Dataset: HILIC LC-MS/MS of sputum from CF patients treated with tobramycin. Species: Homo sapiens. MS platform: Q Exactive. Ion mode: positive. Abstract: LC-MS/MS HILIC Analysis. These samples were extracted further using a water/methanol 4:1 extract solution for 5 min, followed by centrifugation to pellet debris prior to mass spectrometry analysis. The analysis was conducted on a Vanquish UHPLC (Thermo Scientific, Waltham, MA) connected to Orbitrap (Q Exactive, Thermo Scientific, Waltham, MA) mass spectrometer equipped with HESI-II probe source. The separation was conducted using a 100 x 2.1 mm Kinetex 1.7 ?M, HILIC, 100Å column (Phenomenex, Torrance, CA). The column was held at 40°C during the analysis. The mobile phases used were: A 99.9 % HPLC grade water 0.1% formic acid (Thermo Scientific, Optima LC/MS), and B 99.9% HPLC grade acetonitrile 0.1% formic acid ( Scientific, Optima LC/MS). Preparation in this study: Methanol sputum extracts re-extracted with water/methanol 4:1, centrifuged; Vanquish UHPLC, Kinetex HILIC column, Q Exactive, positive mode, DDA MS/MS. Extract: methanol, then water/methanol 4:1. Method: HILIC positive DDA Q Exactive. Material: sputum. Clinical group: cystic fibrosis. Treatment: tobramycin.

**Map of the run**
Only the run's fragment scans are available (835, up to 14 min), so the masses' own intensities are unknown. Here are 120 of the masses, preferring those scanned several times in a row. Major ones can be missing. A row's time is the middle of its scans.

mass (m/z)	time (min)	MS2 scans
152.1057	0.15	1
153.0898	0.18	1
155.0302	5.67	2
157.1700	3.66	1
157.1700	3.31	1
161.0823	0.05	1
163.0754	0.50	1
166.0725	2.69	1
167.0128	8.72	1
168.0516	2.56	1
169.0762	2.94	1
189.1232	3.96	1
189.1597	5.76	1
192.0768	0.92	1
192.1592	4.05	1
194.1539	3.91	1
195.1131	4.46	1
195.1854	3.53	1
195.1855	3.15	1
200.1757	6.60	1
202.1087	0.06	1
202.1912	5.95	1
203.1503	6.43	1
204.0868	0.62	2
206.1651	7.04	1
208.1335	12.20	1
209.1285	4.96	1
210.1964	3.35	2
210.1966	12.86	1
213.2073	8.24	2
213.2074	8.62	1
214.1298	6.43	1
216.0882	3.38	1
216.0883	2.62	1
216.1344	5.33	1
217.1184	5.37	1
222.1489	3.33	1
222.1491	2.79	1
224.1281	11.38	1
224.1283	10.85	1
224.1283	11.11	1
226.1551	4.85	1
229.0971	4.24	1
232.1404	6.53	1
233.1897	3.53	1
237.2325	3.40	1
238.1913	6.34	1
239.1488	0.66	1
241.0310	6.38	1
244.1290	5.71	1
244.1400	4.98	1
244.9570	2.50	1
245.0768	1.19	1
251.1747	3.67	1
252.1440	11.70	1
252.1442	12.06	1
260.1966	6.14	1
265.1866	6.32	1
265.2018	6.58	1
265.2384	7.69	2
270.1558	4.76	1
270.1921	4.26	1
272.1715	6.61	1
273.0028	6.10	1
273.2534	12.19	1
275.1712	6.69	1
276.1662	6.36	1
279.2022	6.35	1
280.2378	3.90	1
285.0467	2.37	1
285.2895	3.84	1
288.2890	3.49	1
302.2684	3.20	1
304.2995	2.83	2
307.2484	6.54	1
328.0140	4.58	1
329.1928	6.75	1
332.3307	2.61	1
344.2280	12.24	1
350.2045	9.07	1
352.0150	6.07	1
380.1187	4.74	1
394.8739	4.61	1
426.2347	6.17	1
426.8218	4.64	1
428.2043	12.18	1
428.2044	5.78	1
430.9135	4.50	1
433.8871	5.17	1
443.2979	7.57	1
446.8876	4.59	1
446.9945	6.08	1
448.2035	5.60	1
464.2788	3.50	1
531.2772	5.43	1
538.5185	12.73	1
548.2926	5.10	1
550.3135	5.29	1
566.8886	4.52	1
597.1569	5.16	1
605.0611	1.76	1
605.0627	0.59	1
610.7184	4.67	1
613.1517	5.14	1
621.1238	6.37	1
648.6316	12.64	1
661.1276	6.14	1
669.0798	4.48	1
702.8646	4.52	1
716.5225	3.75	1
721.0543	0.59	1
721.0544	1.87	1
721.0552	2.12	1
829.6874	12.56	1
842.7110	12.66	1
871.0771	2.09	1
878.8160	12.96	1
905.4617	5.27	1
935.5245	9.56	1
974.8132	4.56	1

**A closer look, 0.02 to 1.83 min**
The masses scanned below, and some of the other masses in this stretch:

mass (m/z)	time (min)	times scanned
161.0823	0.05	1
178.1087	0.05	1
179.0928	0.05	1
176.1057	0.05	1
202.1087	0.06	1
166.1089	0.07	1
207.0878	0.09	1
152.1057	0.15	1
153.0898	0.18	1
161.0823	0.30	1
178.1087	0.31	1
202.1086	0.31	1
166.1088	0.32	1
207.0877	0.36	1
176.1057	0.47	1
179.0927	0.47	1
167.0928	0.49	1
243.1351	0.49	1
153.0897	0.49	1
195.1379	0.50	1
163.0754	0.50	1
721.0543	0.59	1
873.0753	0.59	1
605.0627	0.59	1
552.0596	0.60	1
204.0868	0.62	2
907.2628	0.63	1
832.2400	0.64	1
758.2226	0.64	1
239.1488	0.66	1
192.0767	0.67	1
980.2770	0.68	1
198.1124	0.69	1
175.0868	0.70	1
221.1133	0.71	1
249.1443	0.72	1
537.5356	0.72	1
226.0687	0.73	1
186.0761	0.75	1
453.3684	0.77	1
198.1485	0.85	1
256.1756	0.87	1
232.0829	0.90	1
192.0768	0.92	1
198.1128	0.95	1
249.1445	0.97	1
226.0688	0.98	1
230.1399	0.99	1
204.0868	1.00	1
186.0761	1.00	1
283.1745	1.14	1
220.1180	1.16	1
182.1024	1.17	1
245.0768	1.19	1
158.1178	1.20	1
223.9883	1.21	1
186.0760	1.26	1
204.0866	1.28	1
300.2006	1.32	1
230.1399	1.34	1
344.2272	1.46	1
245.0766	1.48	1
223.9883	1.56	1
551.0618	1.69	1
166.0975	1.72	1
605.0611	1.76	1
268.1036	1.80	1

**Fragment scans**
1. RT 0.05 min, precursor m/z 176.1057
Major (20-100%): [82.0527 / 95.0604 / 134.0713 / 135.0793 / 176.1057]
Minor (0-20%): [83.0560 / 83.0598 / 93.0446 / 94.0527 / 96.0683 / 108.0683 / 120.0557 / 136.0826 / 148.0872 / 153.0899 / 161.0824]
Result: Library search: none. No confident formula. Fragments with one fitting formula: 134.0713 C7H8N3+, 120.0557 C6H6N3+.

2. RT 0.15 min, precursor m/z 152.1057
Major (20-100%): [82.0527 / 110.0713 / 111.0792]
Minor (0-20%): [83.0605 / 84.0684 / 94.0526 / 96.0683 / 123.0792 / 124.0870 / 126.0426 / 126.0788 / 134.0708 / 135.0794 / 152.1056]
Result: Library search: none. No confident formula. Fragments with one fitting formula: 124.0870 C6H10N3+, 110.0713 C5H8N3+, 83.0605 C4H7N2+.

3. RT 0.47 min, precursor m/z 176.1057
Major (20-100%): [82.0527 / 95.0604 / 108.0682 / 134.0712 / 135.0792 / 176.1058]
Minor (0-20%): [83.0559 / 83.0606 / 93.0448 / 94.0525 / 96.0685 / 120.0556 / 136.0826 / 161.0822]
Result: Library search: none. No confident formula. Fragments with one fitting formula: 161.0822 C8H9N4+, 134.0712 C7H8N3+, 120.0556 C6H6N3+.

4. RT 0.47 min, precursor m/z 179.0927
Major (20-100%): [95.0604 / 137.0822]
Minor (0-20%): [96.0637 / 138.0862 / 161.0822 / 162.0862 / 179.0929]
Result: Likely formula C8H10N4O ([M+H]+, ion C8H11N4O+). Estimated probability 0.89.
Annotated peaks:
- 95.0604 C5H7N2+ (C3H4N2O lost)
- 137.0822 C6H9N4+ (C2H2O lost)
- 161.0822 C8H9N4+ (H2O lost)
- 179.0929 precursor

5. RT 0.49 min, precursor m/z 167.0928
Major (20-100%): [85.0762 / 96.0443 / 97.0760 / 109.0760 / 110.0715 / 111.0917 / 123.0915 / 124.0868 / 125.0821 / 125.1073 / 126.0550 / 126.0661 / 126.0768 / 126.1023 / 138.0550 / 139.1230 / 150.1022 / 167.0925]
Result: Likely formula C7H10N4O ([M+H]+, ion C7H11N4O+). Estimated probability 0.75.
Annotated peaks:
- 85.0762 C4H9N2+ (C3H2N2O lost)
- 96.0443 C5H6NO+ (C2H5N3 lost)
- 97.0760 C5H9N2+ (C2H2N2O lost)
- 109.0760 C6H9N2+ (CH2N2O lost)
- 110.0715 C5H8N3+ (C2H3NO lost)
- 111.0917 C6H11N2+ (CN2O lost)
- 124.0868 C6H10N3+ (HNCO lost)
- 125.0821 C5H9N4+ (C2H2O lost)
- 126.0661 C5H8N3O+ (C2H3N lost)
- 167.0925 precursor

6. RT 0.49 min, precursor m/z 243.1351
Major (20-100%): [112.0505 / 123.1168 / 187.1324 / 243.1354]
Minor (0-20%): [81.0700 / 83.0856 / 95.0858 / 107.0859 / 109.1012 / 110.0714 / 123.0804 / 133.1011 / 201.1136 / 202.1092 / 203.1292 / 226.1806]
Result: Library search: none. No confident formula. Fragments with one fitting formula: 133.1011 C10H13+, 123.1168 C9H15+, 109.1012 C8H13+, 107.0859 C8H11+, 81.0700 C6H9+.

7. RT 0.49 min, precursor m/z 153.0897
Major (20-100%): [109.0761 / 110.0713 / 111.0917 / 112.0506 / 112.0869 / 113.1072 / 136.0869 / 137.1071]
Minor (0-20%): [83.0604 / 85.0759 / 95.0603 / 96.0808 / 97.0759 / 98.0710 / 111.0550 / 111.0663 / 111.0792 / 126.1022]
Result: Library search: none. No confident formula. Fragments with one fitting formula: 136.0869 C7H10N3+, 112.0869 C5H10N3+, 112.0506 C4H6N3O+, 111.0917 C6H11N2+, 111.0663 C4H7N4+, 111.0550 C5H7N2O+, 110.0713 C5H8N3+, 109.0761 C6H9N2+, 98.0710 C4H8N3+, 97.0759 C5H9N2+, 96.0808 C6H10N+, 95.0603 C5H7N2+, 85.0759 C4H9N2+, 83.0604 C4H7N2+.

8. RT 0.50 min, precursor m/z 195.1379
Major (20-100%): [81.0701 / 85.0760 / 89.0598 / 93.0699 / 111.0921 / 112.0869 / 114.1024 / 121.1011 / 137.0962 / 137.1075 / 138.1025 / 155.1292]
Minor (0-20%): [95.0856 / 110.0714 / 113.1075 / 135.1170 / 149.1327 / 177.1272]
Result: Likely formula C12H18O2 ([M+H]+, ion C12H19O2+).

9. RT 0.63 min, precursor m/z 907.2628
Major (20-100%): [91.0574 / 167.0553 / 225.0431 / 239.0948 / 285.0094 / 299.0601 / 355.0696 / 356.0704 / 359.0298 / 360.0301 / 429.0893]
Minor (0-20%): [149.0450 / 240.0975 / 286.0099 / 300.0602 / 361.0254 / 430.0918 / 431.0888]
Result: Reads as siloxane background ion. Estimated probability 0.95.

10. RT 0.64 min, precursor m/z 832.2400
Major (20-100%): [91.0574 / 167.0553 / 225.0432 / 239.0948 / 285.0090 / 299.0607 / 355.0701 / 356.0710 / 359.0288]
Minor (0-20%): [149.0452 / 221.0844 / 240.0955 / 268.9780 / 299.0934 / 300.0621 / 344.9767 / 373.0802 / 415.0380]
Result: Reads as siloxane background ion. Estimated probability 0.95.

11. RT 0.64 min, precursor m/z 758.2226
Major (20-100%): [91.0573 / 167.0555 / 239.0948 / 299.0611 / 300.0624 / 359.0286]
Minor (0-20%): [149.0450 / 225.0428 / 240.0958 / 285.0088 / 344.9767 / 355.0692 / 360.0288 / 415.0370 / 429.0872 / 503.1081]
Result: Reads as siloxane background ion. Estimated probability 0.95.

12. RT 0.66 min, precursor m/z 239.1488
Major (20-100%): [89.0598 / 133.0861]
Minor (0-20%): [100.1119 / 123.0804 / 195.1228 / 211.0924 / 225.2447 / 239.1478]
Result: Likely pentaethylene glycol, OCCOCCOCCOCCOCCO or a close isomer (C10H22O6, [M+H]+). Estimated probability 0.81. Class: Organooxygen compounds.
Chance of each structure for C10H22O6 [M+H]+:
- pentaethylene glycol, OCCOCCOCCOCCOCCO, p=0.43
- other, p=0.57
Annotated peaks:
- 89.0598 C4H9O2+
- 123.0804 C8H11O+
- 133.0861 C6H13O3+
- 195.1228 C8H19O5+ (C2H4O lost)
- 239.1478 precursor

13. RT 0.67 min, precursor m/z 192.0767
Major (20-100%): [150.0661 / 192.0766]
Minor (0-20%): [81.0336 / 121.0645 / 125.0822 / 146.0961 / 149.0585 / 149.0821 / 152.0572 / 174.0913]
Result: Likely formula C9H9N3O2 ([M+H]+, ion C9H10N3O2+). Estimated probability 0.85.
Chance of each structure for C9H9N3O2 [M+H]+:
- CC(=O)Cc1cnc2cc[nH]c(=O)n12 (in silico), p=0.14
- N-(2-oxo-1,3-dihydrobenzimidazol-5-yl)acetamide, CC(=O)Nc1ccc2[nH]c(=O)[nH]c2c1, p=0.03
- other, p=0.83
Annotated peaks:
- 81.0336 C5H5O+
- 121.0645 C8H9O+ (CHN3O lost)
- 149.0585 C7H7N3O+•
- 150.0661 C7H8N3O+ (C2H2O lost)
- 192.0766 precursor

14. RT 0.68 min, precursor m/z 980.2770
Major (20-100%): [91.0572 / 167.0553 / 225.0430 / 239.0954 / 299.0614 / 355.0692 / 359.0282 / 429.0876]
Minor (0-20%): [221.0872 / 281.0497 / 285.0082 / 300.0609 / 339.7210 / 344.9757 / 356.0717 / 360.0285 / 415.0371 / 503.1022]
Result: Reads as siloxane background ion. Estimated probability 0.95.

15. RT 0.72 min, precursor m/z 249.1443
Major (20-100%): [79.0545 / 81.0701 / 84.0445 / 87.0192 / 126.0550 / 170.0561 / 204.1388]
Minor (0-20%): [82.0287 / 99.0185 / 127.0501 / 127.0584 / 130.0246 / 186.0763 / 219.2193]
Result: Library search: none. Formula candidates: C10H21N2O5+, score 0.80. If C10H21N2O5+: peaks explained: 186.0763 C8H12NO4+, 127.0501 C5H7N2O2+, 126.0550 C6H8NO2+, 99.0185 C3H3N2O2+, 87.0192 C2H3N2O2+, 84.0445 C4H6NO+, 82.0287 C4H4NO+, 81.0701 C6H9+, 79.0545 C6H7+.

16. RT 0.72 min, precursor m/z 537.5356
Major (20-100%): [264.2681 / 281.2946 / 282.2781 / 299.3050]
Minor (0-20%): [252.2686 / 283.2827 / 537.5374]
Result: Ion formula probably C34H69N2O2+. Estimated probability 0.63.
Chance of each structure for C34H68N2O2 [M+H]+:
- N-[2-(hexadecanoylamino)ethyl]hexadecanamide, CCCCCCCCCCCCCCCC(=O)NCCNC(=O)CCCCCCCCCCCCCCC, p=0.23
- N-(2-aminoethyl)-N-hexadecanoylhexadecanamide, CCCCCCCCCCCCCCCC(=O)N(CCN)C(=O)CCCCCCCCCCCCCCC, p=0.04
- other, p=0.73
Annotated peaks:
- 252.2686 C17H34N+
- 264.2681 C18H34N+
- 281.2946 C18H37N2+
- 282.2781 C18H36NO+
- 299.3050 C18H39N2O+
- 537.5374 precursor

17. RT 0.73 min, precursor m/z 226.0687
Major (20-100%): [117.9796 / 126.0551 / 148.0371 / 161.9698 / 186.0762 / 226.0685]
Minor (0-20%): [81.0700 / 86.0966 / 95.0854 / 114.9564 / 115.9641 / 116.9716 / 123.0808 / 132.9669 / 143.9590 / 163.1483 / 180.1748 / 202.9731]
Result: Ion formula C8H13NNaO5+; adduct and structure open. Another ion of the same compound would help confirm this.

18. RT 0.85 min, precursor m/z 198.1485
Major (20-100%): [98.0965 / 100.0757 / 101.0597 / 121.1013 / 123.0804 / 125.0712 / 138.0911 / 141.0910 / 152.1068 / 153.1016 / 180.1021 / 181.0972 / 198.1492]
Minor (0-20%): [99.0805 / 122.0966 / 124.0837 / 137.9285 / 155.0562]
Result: Ion formula probably C11H20NO2+. Estimated probability 0.76.
Annotated peaks:
- 98.0965 C6H12N+
- 99.0805 C6H11O+ (C5H9NO lost)
- 100.0757 C5H10NO+ (C6H10O lost)
- 101.0597 C5H9O2+ (C6H11N lost)
- 121.1013 C9H13+ (C2H7NO2 lost)
- 122.0966 C8H12N+ (C3H8O2 lost)
- 123.0804 C8H11O+ (C3H9NO lost)
- 138.0911 C8H12NO+ (C3H8O lost)
- 141.0910 C8H13O2+ (C3H7N lost)
- 152.1068 C9H14NO+ (C2H6O lost)
- 198.1492 precursor

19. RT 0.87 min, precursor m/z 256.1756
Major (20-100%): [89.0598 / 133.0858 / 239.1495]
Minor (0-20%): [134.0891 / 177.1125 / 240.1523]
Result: [M+NH4]+ of C10H22O6; best candidate, uncertain: pentaethylene glycol, OCCOCCOCCOCCOCCO. Estimated probability 0.52. Class: Organooxygen compounds.
Chance of each structure for C10H22O6 [M+NH4]+:
- pentaethylene glycol, OCCOCCOCCOCCOCCO, p=0.52
- other, p=0.48
Annotated peaks:
- 89.0598 C4H9O2+
- 133.0858 C6H13O3+
- 177.1125 C8H17O4+
- 239.1495 C10H23O6+ (NH3 lost)

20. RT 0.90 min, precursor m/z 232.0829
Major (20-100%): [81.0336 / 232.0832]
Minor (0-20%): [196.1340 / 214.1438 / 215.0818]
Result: [M+H]+ of C10H9N5O2; best candidate, uncertain: N2-(Furan-2-yl)methyl-guanine, O=c1[nH]c(NCc2ccco2)nc2nc[nH]c12. Estimated probability 0.52. Class: Imidazopyrimidines.
Chance of each structure for C10H9N5O2 [M+H]+:
- N2-(Furan-2-yl)methyl-guanine, O=c1[nH]c(NCc2ccco2)nc2nc[nH]c12, p=0.52
- 6-(furan-2-ylmethoxy)-7H-purin-2-amine, Nc1nc(OCc2ccco2)c2[nH]cnc2n1, p=0.19
- 6-(furan-2-ylmethylamino)-7,9-dihydropurin-8-one, O=c1[nH]c2ncnc(NCc3ccco3)c2[nH]1, p=0.03
- 2-amino-9-(furan-2-ylmethyl)-1H-purin-6-one, Nc1nc2c(ncn2Cc2ccco2)c(=O)[nH]1, p=0.03
- other, p=0.23
Annotated peaks:
- 81.0336 C5H5O+
- 232.0832 precursor

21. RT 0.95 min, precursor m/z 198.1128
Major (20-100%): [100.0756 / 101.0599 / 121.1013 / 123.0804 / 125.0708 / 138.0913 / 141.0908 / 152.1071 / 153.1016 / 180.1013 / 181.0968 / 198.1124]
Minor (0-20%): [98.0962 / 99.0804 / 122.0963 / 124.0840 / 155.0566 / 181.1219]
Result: Likely formula C10H15NO3 ([M+H]+, ion C10H16NO3+). Estimated probability 0.73.
Chance of each structure for C10H15NO3 [M+H]+:
- 1,6-octadienoylglycine, CC=CCCCC(C=O)=NCC(=O)O, p=0.09
- other, p=0.91
Annotated peaks:
- 98.0962 C6H12N+
- 99.0804 C6H11O+ (C4H5NO2 lost)
- 100.0756 C5H10NO+ (C5H6O2 lost)
- 101.0599 C5H9O2+ (C5H7NO lost)
- 121.1013 C9H13+ (CH3NO3 lost)
- 122.0963 C8H12N+ (C2H4O3 lost)
- 123.0804 C8H11O+ (C2H5NO2 lost)
- 138.0913 C8H12NO+ (C2H4O2 lost)
- 141.0908 C8H13O2+ (C2H3NO lost)
- 152.1071 C9H14NO+ (CH2O2 lost)
- 180.1013 C10H14NO2+ (H2O lost)
- 198.1124 precursor

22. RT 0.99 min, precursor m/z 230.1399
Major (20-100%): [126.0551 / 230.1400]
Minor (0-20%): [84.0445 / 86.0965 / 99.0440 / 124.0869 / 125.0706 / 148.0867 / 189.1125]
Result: Ion formula C12H16N5+; adduct and structure open. A better scan would help confirm this.

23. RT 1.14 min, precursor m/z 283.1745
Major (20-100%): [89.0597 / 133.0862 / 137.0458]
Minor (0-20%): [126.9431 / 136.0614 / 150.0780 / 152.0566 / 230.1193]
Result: Ion formula C12H27O7+; adduct and structure open.

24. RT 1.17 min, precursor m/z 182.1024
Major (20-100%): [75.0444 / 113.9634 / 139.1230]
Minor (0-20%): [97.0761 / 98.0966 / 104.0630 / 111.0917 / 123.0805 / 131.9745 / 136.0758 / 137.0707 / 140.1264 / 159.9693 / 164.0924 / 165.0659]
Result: Ion formula probably C6H16NO5+. The call may need more than this one scan. Much of the strong signal is not assigned to this ion.

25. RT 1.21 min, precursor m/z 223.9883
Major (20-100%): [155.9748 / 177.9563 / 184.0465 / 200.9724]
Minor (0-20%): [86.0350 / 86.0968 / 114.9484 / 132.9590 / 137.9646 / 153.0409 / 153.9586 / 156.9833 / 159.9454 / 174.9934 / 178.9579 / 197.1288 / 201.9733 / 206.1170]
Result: Reads as inorganic or metal-containing ion. Estimated probability 0.80.

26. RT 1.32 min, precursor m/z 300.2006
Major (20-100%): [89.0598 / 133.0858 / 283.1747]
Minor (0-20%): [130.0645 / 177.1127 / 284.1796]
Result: [M+NH4]+ of C12H26O7, probably Hexaethylene glycol, OCCOCCOCCOCCOCCOCCO. Estimated probability 0.72. Class: Organooxygen compounds.
Chance of each structure for C12H26O7 [M+NH4]+:
- Hexaethylene glycol, OCCOCCOCCOCCOCCOCCO, p=0.72
- other, p=0.28
Annotated peaks:
- 89.0598 C4H9O2+ (piece *CCOCCO)
- 133.0858 C6H13O3+ (piece *CCOCCOCCO)
- 283.1747 C12H27O7+ (NH3 lost)

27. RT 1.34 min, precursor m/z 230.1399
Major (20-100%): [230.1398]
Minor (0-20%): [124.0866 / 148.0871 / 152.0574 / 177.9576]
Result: Likely formula C12H15N5 ([M+H]+, ion C12H16N5+). Estimated probability 0.81.
Annotated peaks:
- 124.0866 C6H10N3+
- 148.0871 C8H10N3+ (C4H6N2 lost)
- 230.1398 precursor

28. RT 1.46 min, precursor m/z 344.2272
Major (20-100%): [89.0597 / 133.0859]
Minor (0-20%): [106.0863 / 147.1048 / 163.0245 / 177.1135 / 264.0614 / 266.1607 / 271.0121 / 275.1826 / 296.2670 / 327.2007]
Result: [M+NH4]+ of C14H30O8; best candidate, uncertain: heptaethylene glycol, OCCOCCOCCOCCOCCOCCOCCO. Estimated probability 0.64. Class: Organooxygen compounds.
Chance of each structure for C14H30O8 [M+NH4]+:
- heptaethylene glycol, OCCOCCOCCOCCOCCOCCOCCO, p=0.64
- other, p=0.36
Annotated peaks:
- 89.0597 C4H9O2+
- 133.0859 C6H13O3+
- 163.0245 C5H7O6+
- 266.1607 C11H24NO6+
- 327.2007 C14H31O8+ (NH3 lost)

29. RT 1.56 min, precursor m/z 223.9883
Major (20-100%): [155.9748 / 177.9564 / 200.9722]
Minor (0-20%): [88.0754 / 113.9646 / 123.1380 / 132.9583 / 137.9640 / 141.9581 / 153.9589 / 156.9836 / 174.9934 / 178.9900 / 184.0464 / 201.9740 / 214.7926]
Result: Reads as inorganic or metal-containing ion. Estimated probability 0.80.

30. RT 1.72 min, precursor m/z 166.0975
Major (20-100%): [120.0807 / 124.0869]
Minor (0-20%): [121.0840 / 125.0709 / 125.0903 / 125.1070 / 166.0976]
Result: Likely formula C8H11N3O ([M+H]+, ion C8H12N3O+). Estimated probability 0.84.
Annotated peaks:
- 124.0869 C6H10N3+ (C2H2O lost)
- 125.0709 C6H9N2O+ (C2H3N lost)
- 166.0976 precursor

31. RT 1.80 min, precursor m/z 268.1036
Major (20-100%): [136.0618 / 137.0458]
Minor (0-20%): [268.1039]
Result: [M+H]+ of C10H13N5O4, probably Adenosine, Nc1ncnc2c1ncn2C1OC(CO)C(O)C1O. Estimated probability 0.81. Class: Purine nucleosides.
Chance of each structure for C10H13N5O4 [M+H]+:
- Adenosine, Nc1ncnc2c1ncn2C1OC(CO)C(O)C1O, p=0.81
- other, p=0.19
Annotated peaks:
- 136.0618 C5H6N5+ protonated adenine
- 137.0458 C5H5N4O+
- 268.1039 precursor

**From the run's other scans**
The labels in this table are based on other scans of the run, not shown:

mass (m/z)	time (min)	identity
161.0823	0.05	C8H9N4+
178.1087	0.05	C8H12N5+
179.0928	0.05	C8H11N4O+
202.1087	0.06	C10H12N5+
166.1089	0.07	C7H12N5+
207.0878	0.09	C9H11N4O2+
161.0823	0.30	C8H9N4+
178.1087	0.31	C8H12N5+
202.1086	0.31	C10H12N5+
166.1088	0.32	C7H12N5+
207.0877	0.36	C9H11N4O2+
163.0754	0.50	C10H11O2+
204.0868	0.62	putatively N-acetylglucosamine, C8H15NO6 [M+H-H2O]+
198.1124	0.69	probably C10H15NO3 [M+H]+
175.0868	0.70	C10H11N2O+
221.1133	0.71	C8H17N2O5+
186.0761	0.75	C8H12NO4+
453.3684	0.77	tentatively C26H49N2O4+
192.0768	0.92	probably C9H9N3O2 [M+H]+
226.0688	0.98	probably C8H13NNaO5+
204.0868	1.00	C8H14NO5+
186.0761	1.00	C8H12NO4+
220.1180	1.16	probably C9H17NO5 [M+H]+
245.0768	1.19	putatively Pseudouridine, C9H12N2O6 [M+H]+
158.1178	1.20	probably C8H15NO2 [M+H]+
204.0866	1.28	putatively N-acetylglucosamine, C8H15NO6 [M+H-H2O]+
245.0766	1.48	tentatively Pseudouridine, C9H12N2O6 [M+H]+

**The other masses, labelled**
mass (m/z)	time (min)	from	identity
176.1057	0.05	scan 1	unlabelled
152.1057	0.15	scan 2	unlabelled
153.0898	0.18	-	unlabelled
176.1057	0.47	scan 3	unlabelled
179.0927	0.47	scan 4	probably C8H10N4O [M+H]+
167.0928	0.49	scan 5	probably C7H10N4O [M+H]+
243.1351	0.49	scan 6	unlabelled
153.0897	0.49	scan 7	unlabelled
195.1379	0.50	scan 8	probably C12H18O2 [M+H]+
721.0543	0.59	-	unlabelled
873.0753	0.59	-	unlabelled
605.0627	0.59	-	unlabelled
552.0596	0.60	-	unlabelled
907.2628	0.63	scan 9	probably a siloxane background ion
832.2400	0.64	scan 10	probably a siloxane background ion
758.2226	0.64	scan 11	probably a siloxane background ion
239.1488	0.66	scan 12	likely pentaethylene glycol or an isomer, C10H22O6 [M+H]+, usually a lab contaminant
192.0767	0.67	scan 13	probably C9H9N3O2 [M+H]+
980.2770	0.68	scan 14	probably a siloxane background ion
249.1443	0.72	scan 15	unlabelled
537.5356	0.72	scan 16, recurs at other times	tentatively C34H69N2O2+ (perhaps background, or a peak's tail)
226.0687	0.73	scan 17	probably C8H13NNaO5+
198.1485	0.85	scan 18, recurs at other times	tentatively C11H20NO2+ (perhaps background, or a peak's tail)
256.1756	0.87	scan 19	tentatively pentaethylene glycol, C10H22O6 [M+NH4]+, usually a lab contaminant
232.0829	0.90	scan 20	tentatively N2-(Furan-2-yl)methyl-guanine, C10H9N5O2 [M+H]+
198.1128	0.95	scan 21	probably C10H15NO3 [M+H]+
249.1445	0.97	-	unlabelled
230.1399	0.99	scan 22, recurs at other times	probably C12H16N5+ (perhaps background, or a peak's tail)
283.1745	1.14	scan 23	probably C12H27O7+
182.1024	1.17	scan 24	tentatively C6H16NO5+ (the spectrum may be mixed)
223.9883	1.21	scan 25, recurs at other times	probably an inorganic or metal-containing ion (perhaps background, or a peak's tail)
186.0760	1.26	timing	probably [M+H-2H2O]+ of the molecule that gives 204.0866 (putatively N-acetylglucosamine)
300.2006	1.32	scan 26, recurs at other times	likely Hexaethylene glycol, C12H26O7 [M+NH4]+, usually a lab contaminant (perhaps background, or a peak's tail)
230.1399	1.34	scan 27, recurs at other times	probably C12H15N5 [M+H]+ (perhaps background, or a peak's tail)
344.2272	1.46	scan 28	tentatively heptaethylene glycol, C14H30O8 [M+NH4]+, usually a lab contaminant
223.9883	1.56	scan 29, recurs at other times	probably an inorganic or metal-containing ion (perhaps background, or a peak's tail)
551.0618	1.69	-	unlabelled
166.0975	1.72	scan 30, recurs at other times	probably C8H11N3O [M+H]+ (perhaps background, or a peak's tail)
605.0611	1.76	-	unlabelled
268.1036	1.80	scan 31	likely Adenosine, C10H13N5O4 [M+H]+

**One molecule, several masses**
- At 1.28 min, 2 masses probably come from one molecule, putatively N-acetylglucosamine (C8H15NO6): 204.0866 [M+H-H2O]+ and 186.0760 [M+H-2H2O]+.